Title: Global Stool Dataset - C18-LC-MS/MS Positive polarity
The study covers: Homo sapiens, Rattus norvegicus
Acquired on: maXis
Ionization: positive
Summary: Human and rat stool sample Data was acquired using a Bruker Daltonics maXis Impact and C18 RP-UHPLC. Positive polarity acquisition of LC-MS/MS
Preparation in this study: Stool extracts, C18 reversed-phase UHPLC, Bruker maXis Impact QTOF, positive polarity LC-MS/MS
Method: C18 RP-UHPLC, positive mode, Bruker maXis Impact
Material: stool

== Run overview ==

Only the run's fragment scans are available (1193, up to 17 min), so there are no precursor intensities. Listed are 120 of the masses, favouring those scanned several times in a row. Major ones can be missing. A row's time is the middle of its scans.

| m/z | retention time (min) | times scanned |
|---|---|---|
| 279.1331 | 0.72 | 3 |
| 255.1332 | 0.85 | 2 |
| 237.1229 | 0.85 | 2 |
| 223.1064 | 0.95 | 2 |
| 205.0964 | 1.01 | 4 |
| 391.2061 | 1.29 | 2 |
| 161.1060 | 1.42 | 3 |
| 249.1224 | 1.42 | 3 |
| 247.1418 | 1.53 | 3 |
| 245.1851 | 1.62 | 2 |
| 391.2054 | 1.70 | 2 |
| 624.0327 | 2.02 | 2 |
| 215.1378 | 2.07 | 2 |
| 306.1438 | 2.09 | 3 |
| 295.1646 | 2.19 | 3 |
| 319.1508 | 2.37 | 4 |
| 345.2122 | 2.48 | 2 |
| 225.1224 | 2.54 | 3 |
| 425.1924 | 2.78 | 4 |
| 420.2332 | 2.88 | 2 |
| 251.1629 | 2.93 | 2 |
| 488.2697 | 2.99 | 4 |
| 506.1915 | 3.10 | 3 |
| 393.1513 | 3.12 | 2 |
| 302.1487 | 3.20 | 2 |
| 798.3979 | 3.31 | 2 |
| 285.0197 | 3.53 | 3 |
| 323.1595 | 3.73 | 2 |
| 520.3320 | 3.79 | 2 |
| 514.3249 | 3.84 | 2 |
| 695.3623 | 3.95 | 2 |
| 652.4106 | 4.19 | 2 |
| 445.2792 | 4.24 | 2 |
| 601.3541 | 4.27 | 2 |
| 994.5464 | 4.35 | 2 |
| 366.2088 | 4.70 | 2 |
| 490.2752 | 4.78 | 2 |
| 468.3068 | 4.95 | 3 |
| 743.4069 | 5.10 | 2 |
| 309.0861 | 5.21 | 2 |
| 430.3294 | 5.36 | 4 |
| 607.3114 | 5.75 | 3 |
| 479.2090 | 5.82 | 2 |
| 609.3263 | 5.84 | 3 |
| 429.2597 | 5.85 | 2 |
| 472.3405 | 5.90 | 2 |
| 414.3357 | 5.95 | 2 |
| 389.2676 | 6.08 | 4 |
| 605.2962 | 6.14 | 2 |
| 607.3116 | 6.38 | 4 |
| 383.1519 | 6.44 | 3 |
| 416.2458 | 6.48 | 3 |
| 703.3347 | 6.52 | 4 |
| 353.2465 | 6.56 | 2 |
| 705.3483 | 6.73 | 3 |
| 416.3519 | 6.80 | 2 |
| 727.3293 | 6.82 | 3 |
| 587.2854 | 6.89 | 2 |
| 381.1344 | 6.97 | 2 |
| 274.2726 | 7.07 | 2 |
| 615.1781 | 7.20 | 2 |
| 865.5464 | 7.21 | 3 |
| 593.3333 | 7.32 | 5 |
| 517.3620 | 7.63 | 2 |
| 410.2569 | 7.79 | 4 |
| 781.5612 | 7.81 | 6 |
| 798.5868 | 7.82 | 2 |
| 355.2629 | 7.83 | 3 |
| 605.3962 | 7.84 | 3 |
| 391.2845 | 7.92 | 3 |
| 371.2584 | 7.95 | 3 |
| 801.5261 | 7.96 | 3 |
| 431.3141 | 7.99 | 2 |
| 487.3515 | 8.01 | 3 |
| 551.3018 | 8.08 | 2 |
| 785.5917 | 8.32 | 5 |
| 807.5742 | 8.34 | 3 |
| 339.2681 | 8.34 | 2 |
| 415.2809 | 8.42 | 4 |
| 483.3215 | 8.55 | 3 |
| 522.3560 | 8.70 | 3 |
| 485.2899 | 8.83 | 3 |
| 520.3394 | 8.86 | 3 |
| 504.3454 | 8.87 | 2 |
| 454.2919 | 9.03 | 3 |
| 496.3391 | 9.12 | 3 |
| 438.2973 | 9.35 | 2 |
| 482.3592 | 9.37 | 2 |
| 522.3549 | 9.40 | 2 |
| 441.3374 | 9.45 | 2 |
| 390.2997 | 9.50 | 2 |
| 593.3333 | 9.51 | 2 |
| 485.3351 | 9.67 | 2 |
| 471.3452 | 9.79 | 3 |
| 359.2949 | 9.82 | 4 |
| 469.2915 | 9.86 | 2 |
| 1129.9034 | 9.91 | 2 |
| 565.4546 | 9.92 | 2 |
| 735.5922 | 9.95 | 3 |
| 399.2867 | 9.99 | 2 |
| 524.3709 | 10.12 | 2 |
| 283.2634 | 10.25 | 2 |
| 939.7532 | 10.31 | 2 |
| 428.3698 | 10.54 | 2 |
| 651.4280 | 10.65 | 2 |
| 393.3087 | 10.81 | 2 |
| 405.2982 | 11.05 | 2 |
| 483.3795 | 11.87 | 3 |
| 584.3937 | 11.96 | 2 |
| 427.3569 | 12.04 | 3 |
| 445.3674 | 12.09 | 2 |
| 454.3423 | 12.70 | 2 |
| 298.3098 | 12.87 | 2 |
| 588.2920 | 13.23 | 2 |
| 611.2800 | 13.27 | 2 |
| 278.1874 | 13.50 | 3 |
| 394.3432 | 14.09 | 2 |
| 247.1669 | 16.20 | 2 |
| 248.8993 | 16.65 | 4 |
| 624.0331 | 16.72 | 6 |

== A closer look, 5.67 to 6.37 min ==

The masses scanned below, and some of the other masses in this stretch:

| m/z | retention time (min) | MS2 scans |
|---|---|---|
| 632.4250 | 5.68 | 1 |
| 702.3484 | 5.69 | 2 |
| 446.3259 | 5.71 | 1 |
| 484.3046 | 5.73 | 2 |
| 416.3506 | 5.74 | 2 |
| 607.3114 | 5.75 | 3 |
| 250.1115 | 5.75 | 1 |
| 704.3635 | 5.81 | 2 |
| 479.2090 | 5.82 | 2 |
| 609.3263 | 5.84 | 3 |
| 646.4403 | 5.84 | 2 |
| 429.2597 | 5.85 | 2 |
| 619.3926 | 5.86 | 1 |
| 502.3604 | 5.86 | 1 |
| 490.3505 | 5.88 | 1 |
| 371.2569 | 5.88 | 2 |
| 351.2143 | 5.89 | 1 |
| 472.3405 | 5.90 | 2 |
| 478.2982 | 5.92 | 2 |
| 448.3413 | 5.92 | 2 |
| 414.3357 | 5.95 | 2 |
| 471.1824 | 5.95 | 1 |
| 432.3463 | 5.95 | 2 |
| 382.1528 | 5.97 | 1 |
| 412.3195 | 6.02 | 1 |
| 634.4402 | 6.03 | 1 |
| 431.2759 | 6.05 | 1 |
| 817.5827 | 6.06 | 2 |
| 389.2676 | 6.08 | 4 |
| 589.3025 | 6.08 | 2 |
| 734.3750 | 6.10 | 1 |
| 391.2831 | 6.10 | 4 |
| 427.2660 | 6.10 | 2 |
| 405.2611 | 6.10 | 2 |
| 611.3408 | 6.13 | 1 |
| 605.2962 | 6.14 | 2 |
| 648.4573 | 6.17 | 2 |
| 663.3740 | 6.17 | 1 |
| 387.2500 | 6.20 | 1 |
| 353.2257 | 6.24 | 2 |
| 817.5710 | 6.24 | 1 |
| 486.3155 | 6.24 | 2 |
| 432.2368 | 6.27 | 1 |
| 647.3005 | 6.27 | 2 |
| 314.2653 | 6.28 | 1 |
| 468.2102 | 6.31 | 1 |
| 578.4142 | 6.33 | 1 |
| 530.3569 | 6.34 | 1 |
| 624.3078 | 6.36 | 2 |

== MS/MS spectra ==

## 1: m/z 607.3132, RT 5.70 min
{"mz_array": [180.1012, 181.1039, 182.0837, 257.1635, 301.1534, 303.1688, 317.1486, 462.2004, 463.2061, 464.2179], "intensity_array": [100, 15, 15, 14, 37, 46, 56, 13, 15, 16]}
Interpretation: Ion C33H43N4O7+, likely [M+H]+ of C33H42N4O7; structure open. (p = 0.70). Class: Tetrapyrroles and derivatives.
Assigned peaks: 180.1012 C10H14NO2+ | 182.0837 C12H10N2+• | 257.1635 C16H21N2O+ | 301.1534 C17H21N2O3+ | 303.1688 C17H23N2O3+ | 317.1486 C17H21N2O4+ | 462.2004 C26H28N3O5+ | 463.2061 C26H29N3O5+•

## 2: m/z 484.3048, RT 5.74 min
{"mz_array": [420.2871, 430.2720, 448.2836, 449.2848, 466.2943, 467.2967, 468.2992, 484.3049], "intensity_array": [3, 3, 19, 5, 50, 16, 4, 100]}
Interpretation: Ion C29H42NO5+, likely [M+H]+ of C29H41NO5; structure open. (p = 0.88).
Possible structures for C29H41NO5 [M+H]+ (probability): CC1CC(=O)C2CC(=O)C3C(C)(CC45OC(=O)CC3(C)C4(C)CCC34CC(C)CC(CN35)O4)C2C1 (in silico) (0.13) | C=C1CC2C(CC(=O)C3C2(C)CC24OC(=O)CC3(C)C2(C)CCC23CC(C)CC(CN24)O3)CC1O (0.06) | other (0.81)
Assigned peaks: 420.2871 C28H38NO2+ | 430.2720 C29H36NO2+ | 448.2836 C29H38NO3+ | 466.2943 C29H40NO4+ | 484.3049 precursor

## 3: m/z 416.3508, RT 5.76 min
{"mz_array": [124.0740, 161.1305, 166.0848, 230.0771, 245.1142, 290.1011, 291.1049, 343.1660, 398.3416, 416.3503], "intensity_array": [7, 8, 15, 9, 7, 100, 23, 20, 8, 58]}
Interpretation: Best ion formula, uncertain: C27H46NO2+. Some main peaks are unassigned, so the spectrum may be mixed.

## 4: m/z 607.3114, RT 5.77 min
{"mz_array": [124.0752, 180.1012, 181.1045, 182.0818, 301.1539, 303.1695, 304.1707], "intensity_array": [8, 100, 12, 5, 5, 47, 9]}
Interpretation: Ion C33H43N4O7+, likely [M+H]+ of C33H42N4O7; structure open. (p = 0.89).
Assigned peaks: 124.0752 C7H10NO+ | 180.1012 C10H14NO2+ | 301.1539 C17H21N2O3+ | 303.1695 C17H23N2O3+

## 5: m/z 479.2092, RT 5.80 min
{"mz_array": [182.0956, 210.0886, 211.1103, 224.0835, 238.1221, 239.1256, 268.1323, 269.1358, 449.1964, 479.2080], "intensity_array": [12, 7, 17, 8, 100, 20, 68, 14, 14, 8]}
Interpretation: Ion C28H32ClN2O3+, likely [M+H]+ of C28H31ClN2O3; structure open. (p = 0.98). Class: Benzene and substituted derivatives.
Assigned peaks: 182.0956 C13H12N+ | 210.0886 C8H17ClNO3+ | 211.1103 C15H15O+ | 224.0835 C12H15ClNO+ | 238.1221 C16H16NO+ | 268.1323 C17H18NO2+ | 449.1964 C27H30ClN2O2+ | 479.2080 precursor

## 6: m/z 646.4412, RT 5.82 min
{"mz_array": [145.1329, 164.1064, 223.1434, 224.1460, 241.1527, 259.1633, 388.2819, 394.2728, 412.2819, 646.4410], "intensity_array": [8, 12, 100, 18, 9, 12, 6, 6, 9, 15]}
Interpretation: By mass alone: 164.1064 C10H14NO+, 145.1329 C7H17N2O+. No formula scored well. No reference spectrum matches.

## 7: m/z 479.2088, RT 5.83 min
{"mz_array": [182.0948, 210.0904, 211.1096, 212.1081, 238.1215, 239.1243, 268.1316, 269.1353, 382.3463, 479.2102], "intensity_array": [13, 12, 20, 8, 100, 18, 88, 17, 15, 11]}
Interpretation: Ion C28H32ClN2O3+, likely [M+H]+ of C28H31ClN2O3; structure open. (p = 0.95).
Assigned peaks: 182.0948 C13H12N+ | 210.0904 C14H12NO+ | 238.1215 C16H16NO+ | 268.1316 C17H18NO2+ | 479.2102 precursor

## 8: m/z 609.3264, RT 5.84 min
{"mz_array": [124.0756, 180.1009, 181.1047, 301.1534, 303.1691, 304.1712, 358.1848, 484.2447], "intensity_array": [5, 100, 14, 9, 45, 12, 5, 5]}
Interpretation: Ion C33H45N4O7+, likely [M+H]+ of C33H44N4O7; structure open. (p = 0.84).
Assigned peaks: 124.0756 C7H10NO+ | 180.1009 C10H14NO2+ | 301.1534 C17H21N2O3+ | 303.1691 C17H23N2O3+ | 358.1848 C17H28NO7+ | 484.2447 C31H34NO4+

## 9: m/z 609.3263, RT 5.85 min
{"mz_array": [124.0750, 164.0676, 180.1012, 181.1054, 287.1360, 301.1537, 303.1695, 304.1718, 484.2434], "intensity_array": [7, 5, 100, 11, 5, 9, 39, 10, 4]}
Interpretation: Ion C33H45N4O7+, likely [M+H]+ of C33H44N4O7; structure open. (p = 0.84).
Assigned peaks: 124.0750 C7H10NO+ | 180.1012 C10H14NO2+ | 287.1360 C16H19N2O3+ | 301.1537 C17H21N2O3+ | 303.1695 C17H23N2O3+

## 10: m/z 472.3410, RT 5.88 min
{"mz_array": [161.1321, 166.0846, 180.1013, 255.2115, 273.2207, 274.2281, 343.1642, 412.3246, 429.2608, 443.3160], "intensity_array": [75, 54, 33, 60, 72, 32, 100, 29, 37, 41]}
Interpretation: Best ion formula, uncertain: C29H46NO4+.

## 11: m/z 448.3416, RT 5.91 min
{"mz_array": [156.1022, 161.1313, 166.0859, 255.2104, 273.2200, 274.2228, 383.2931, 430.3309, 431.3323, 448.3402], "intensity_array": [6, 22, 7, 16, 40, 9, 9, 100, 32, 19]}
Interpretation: The ion is C27H46NO4+. (p = 1.00). Class: Steroids and steroid derivatives.
Assigned peaks: 161.1313 C12H17+ | 166.0859 C9H12NO2+ | 255.2104 C19H27+ | 273.2200 C19H29O+ | 383.2931 C26H39O2+ | 430.3309 C27H44NO3+ | 448.3402 precursor

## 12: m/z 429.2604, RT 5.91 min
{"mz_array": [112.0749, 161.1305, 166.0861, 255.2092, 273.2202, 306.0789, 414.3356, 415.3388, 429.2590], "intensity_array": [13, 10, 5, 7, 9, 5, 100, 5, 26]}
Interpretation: Best ion formula, uncertain: C24H38NaO5+. A better scan would help confirm this. Some main peaks are unassigned, so the spectrum may be mixed.

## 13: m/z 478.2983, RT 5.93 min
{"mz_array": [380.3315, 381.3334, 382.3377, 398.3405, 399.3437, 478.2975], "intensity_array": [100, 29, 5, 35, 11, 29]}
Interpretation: Best ion formula, uncertain: C27H44NO4S+. Another ion of the same compound would help confirm this.

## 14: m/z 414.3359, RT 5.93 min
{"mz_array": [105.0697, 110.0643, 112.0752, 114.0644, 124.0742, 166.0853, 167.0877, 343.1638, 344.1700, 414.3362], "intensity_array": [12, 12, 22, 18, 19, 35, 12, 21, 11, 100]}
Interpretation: Best ion formula, uncertain: C27H44NO2+.

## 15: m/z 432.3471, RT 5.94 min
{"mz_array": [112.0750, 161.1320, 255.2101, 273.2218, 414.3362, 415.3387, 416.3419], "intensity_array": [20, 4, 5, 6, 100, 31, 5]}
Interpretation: [M+H]+ of C27H45NO3; a weak lead is CC1CNC2C(C)C3C(CC4C5CCC6CC(O)CCC6(C)C5CCC43C)OC2(O)C1 or something close to it. (p = 0.51).
Possible structures for C27H45NO3 [M+H]+ (probability): CC1CNC2C(C)C3C(CC4C5CCC6CC(O)CCC6(C)C5CCC43C)OC2(O)C1 (0.35) | CC1CNC2(CC1O)OC1CC3C4CCC5CC(O)CCC5(C)C4CCC3(C)C1C2C (0.06) | Peimine, CC1CCC2N(C1)CC1C3CC4C(CC(O)C5CC(O)CCC54C)C3CCC1C2(C)O (0.03) | other (0.56)
Assigned peaks: 112.0750 C6H10NO+ | 161.1320 C12H17+ | 255.2101 C19H27+ | 414.3362 C27H44NO2+

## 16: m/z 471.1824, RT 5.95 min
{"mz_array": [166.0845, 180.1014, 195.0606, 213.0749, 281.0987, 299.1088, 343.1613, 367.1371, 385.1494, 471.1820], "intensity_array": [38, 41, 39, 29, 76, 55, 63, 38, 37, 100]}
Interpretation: No formula scored well. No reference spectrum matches.

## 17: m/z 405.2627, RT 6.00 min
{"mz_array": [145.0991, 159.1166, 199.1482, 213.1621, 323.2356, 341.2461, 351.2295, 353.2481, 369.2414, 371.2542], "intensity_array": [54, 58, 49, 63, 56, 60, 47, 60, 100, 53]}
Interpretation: The ion is C24H37O5+. (p = 1.00).
Possible structures for C24H36O5 [M+H]+ (probability): 2beta,3beta-Dihydroxy-6-oxo-5alpha-chol-7-en-24-oic acid, CC(CCC(=O)O)C1CCC2C3=CC(=O)C4CC(O)C(O)CC4(C)C3CCC21C (0.06) | 7beta-hydroxy-3,12-dioxo-5beta-cholan-24-oate, CC(CCC(=O)O)C1CCC2C3C(O)CC4CC(=O)CCC4(C)C3CC(=O)C12C (0.06) | other (0.88)
Assigned peaks: 159.1166 C12H15+ | 199.1482 C15H19+ | 213.1621 C16H21+ | 323.2356 C23H31O+ | 341.2461 C23H33O2+ | 351.2295 C24H31O2+ | 369.2414 C24H33O3+

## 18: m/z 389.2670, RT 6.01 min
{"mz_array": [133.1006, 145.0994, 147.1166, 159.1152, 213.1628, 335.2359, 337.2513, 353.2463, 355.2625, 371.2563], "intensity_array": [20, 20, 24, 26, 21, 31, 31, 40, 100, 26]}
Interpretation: The ion is C24H37O4+. (p = 1.00).
Assigned peaks: 133.1006 C10H13+ | 147.1166 C11H15+ | 159.1152 C12H15+ | 213.1628 C16H21+ | 335.2359 C24H31O+ | 353.2463 C24H33O2+ | 371.2563 C24H35O3+

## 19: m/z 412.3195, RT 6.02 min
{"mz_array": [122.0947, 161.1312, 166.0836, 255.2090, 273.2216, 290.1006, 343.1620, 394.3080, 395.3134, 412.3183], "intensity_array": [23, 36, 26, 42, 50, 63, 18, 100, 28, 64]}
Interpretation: The ion is C27H42NO2+.

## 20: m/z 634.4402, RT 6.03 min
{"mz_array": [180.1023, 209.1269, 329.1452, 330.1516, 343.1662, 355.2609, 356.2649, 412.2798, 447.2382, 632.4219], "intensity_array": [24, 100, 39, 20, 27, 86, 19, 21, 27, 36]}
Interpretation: No formula scored well. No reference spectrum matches.

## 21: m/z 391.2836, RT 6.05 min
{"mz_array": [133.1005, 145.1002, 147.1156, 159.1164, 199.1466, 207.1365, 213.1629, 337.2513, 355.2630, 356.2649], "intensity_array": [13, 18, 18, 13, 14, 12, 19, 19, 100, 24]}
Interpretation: [M+H-H2O]+, C24H40O5, CC(CCC(=O)O)C1CCC2C3C(O)CC4CC(O)CCC4(C)C3CC(O)C12C, cholic acid [level 2].
Assigned peaks: 133.1005 C10H13+ | 145.1002 C11H13+ | 147.1156 C11H15+ | 159.1164 C12H15+ | 199.1466 C15H19+ | 207.1365 C13H19O2+ | 213.1629 C16H21+ | 337.2513 C24H33O+ | 355.2630 C24H35O2+

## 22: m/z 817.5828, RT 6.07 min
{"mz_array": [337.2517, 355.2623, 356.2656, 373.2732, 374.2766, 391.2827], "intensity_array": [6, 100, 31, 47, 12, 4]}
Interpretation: Comes out with scan 21, and together they fit one molecule, C24H40O5, as [M+H-H2O]+ there and [2M+H]+ here. The ion is then C48H81O10+.
Assigned peaks: 337.2517 C24H33O+ | 355.2623 C24H35O2+ | 373.2732 C24H37O3+ | 391.2827 C24H39O4+

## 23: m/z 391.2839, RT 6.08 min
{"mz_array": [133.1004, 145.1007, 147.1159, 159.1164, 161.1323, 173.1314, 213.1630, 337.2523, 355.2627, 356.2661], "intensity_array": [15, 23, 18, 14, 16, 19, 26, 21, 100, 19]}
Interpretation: Neutral formula C24H40O5 ([M+H-H2O]+); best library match cholic acid, SMILES CC(CCC(=O)O)C1CCC2C3C(O)CC4CC(O)CCC4(C)C3CC(O)C12C. Alternative with the same formula: 3a,4b,7a-trihydroxy-5b-cholanoic acid (CC(CCC(=O)O)C1CCC2C3C(O)CC4C(O)C(O)CCC4(C)C3CCC12C).
Assigned peaks: 133.1004 C10H13+ | 145.1007 C11H13+ | 147.1159 C11H15+ | 159.1164 C12H15+ | 161.1323 C12H17+ | 173.1314 C13H17+ | 213.1630 C16H21+ | 337.2523 C24H33O+ | 355.2627 C24H35O2+

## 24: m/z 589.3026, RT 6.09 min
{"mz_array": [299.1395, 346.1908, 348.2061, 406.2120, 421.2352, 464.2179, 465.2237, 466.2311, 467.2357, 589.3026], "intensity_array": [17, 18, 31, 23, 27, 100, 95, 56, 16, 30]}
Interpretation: Ion C33H41N4O6+, likely [M+H]+ of C33H40N4O6; structure open. (p = 0.87). Class: Tetrapyrroles and derivatives.
Possible structures for C33H40N4O6 [M+H]+ (probability): CC=C1C(=CC2=NC(=Cc3[nH]c(CC4NC(=O)C(CC)=C4C)c(C)c3CCC(=O)O)C(CCC(=O)O)=C2C)NC(=O)C1C (in silico) (0.13) | other (0.87)
Assigned peaks: 299.1395 C20H17N3+• | 348.2061 C22H26N3O+ | 465.2237 C28H33O6+ | 466.2311 C26H32N3O5+ | 589.3026 precursor

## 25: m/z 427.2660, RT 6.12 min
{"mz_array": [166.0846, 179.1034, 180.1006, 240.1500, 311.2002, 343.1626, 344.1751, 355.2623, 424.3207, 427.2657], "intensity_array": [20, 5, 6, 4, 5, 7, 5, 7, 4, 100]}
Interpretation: No formula scored well. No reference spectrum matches.

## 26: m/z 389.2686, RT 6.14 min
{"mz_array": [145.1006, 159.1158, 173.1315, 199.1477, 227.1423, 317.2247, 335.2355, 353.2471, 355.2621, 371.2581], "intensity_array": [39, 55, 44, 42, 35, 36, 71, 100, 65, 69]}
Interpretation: The ion is C24H37O4+. (p = 1.00).
Assigned peaks: 145.1006 C11H13+ | 159.1158 C12H15+ | 173.1315 C13H17+ | 199.1477 C15H19+ | 227.1423 C16H19O+ | 317.2247 C24H29+ | 335.2355 C24H31O+ | 353.2471 C24H33O2+ | 371.2581 C24H35O3+

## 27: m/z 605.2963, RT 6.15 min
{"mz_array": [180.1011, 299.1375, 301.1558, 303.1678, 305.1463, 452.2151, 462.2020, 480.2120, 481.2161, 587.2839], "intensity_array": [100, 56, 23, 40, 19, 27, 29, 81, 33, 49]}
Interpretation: Ion C33H41N4O7+, likely [M+H]+ of C33H40N4O7; structure open. (p = 0.93).
Assigned peaks: 180.1011 C10H14NO2+ | 299.1375 C17H19N2O3+ | 303.1678 C17H23N2O3+ | 305.1463 C16H21N2O4+ | 452.2151 C25H30N3O5+ | 587.2839 C33H39N4O6+

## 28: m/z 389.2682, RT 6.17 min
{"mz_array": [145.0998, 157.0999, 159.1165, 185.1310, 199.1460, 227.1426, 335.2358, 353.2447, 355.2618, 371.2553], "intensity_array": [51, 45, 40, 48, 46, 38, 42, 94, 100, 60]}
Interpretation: The ion is C24H37O4+. (p = 1.00).
Assigned peaks: 145.0998 C11H13+ | 157.0999 C12H13+ | 159.1165 C12H15+ | 185.1310 C14H17+ | 199.1460 C15H19+ | 227.1426 C16H19O+ | 335.2358 C24H31O+ | 353.2447 C24H33O2+ | 371.2553 C24H35O3+

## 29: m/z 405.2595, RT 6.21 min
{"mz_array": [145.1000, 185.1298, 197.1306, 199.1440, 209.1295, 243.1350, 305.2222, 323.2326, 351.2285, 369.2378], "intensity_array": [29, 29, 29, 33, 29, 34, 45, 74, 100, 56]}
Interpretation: Precursor loses 2 H2O to 369.2378. By mass alone: 145.1000 C11H13+. No formula scored well. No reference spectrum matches.

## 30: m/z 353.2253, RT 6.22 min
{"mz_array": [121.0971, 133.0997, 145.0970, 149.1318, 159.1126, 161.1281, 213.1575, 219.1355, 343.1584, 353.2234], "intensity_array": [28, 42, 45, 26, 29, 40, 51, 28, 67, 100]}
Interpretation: By mass alone: 149.1318 C11H17+, 133.0997 C10H13+. No formula scored well. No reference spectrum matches.

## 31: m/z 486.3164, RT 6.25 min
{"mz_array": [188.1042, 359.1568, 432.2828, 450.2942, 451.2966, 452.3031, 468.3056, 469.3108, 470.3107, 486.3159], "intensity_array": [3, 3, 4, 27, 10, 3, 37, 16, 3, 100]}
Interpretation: Precursor loses H2O to 468.3056, 2 H2O to 450.2942, 3 H2O to 432.2828. Tentative formulas, best first: C24H44N3O7+ 0.28. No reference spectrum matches.

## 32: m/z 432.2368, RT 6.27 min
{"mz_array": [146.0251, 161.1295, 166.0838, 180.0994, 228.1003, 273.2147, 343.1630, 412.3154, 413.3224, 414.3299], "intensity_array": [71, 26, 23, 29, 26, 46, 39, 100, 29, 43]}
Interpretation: No formula scored well. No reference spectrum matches.

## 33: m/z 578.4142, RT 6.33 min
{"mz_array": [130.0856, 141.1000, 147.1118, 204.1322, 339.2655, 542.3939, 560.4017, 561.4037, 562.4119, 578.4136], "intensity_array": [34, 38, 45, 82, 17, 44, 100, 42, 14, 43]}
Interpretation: Ion C32H56N3O6+, likely [M+H]+ of C32H55N3O6; structure open. (p = 0.94). Class: Steroids and steroid derivatives.
Possible structures for C32H55N3O6 [M+H]+ (probability): CC(CCC(=O)NCC(=O)NC(CCCCN)C(=O)O)C1CCC2C3CCC4CC(O)CCC4(C)C3CC(O)C12C (0.20) | CC(CCC(=O)NCC(=O)NC(CCCCN)C(=O)O)C1CCC2C3CC(O)C4CC(O)CCC4(C)C3CCC12C (in silico) (0.07) | CC(CCC(=O)NCC(=O)NC(CCCCN)C(=O)O)C1CCC2C3C(O)CC4CC(O)CCC4(C)C3CCC12C (in silico) (0.05) | other (0.68)
Assigned peaks: 130.0856 C6H12NO2+ | 147.1118 C6H15N2O2+ | 204.1322 C8H18N3O3+ | 339.2655 C24H35O+ | 542.3939 C32H52N3O4+ | 560.4017 C32H54N3O5+ | 578.4136 precursor

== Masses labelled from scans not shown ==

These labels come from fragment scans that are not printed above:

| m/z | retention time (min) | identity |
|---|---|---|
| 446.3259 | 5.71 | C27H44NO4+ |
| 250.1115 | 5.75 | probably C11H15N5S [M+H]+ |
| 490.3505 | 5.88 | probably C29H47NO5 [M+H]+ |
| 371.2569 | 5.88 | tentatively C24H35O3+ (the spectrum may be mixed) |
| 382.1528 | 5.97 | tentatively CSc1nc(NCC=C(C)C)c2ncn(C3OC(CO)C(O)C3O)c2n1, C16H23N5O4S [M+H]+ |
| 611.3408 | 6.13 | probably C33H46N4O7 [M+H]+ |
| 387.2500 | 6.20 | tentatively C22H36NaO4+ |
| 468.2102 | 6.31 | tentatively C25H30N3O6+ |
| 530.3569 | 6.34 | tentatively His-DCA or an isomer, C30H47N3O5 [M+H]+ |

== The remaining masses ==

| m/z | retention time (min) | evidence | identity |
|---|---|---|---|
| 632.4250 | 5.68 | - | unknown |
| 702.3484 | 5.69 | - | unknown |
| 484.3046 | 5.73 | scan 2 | probably C29H41NO5 [M+H]+ |
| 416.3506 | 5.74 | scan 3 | tentatively C27H46NO2+ (the spectrum may be mixed) |
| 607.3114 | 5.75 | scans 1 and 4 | probably C33H42N4O7 [M+H]+ |
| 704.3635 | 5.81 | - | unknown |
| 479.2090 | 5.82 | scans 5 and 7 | probably C28H31ClN2O3 [M+H]+ |
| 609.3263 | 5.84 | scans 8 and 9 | probably C33H44N4O7 [M+H]+ |
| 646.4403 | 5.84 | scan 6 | unknown |
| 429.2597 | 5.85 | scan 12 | tentatively C24H38NaO5+ (the spectrum may be mixed) |
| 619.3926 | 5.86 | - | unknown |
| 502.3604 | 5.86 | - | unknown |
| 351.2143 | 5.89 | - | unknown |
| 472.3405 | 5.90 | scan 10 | tentatively C29H46NO4+ |
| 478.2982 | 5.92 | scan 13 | tentatively C27H44NO4S+ |
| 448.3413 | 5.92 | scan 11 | C27H46NO4+ |
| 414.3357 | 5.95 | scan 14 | tentatively C27H44NO2+ |
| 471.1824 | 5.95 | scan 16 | unknown |
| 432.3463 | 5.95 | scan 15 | tentatively CC1CNC2C(C)C3C(CC4C5CCC6CC(O)CCC6(C)C5CCC43C)OC2(O)C1 or an isomer, C27H45NO3 [M+H]+ |
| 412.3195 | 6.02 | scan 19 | probably C27H42NO2+ |
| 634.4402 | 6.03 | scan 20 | unknown |
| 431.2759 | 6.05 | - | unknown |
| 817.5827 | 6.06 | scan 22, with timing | probably [2M+H]+ of the molecule that gives 391.2831 (putatively cholic acid) |
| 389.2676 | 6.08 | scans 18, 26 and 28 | C24H37O4+ |
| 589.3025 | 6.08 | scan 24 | probably C33H40N4O6 [M+H]+ |
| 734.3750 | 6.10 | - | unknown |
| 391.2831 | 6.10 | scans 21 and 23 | putatively cholic acid, C24H40O5 [M+H-H2O]+ |
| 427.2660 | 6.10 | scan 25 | unknown |
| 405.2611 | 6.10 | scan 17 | C24H37O5+ |
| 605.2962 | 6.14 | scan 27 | probably C33H40N4O7 [M+H]+ |
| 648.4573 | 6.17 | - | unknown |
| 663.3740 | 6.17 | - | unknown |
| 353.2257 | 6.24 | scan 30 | unknown |
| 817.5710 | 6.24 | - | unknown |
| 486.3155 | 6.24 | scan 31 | unknown |
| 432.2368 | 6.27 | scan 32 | unknown |
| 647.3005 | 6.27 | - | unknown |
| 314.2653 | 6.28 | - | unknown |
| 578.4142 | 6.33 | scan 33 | probably C32H55N3O6 [M+H]+ |
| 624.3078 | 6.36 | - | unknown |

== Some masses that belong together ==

- At 6.10 min, 2 masses probably come from one molecule, putatively cholic acid (C24H40O5): 391.2831 [M+H-H2O]+ and 817.5827 [2M+H]+.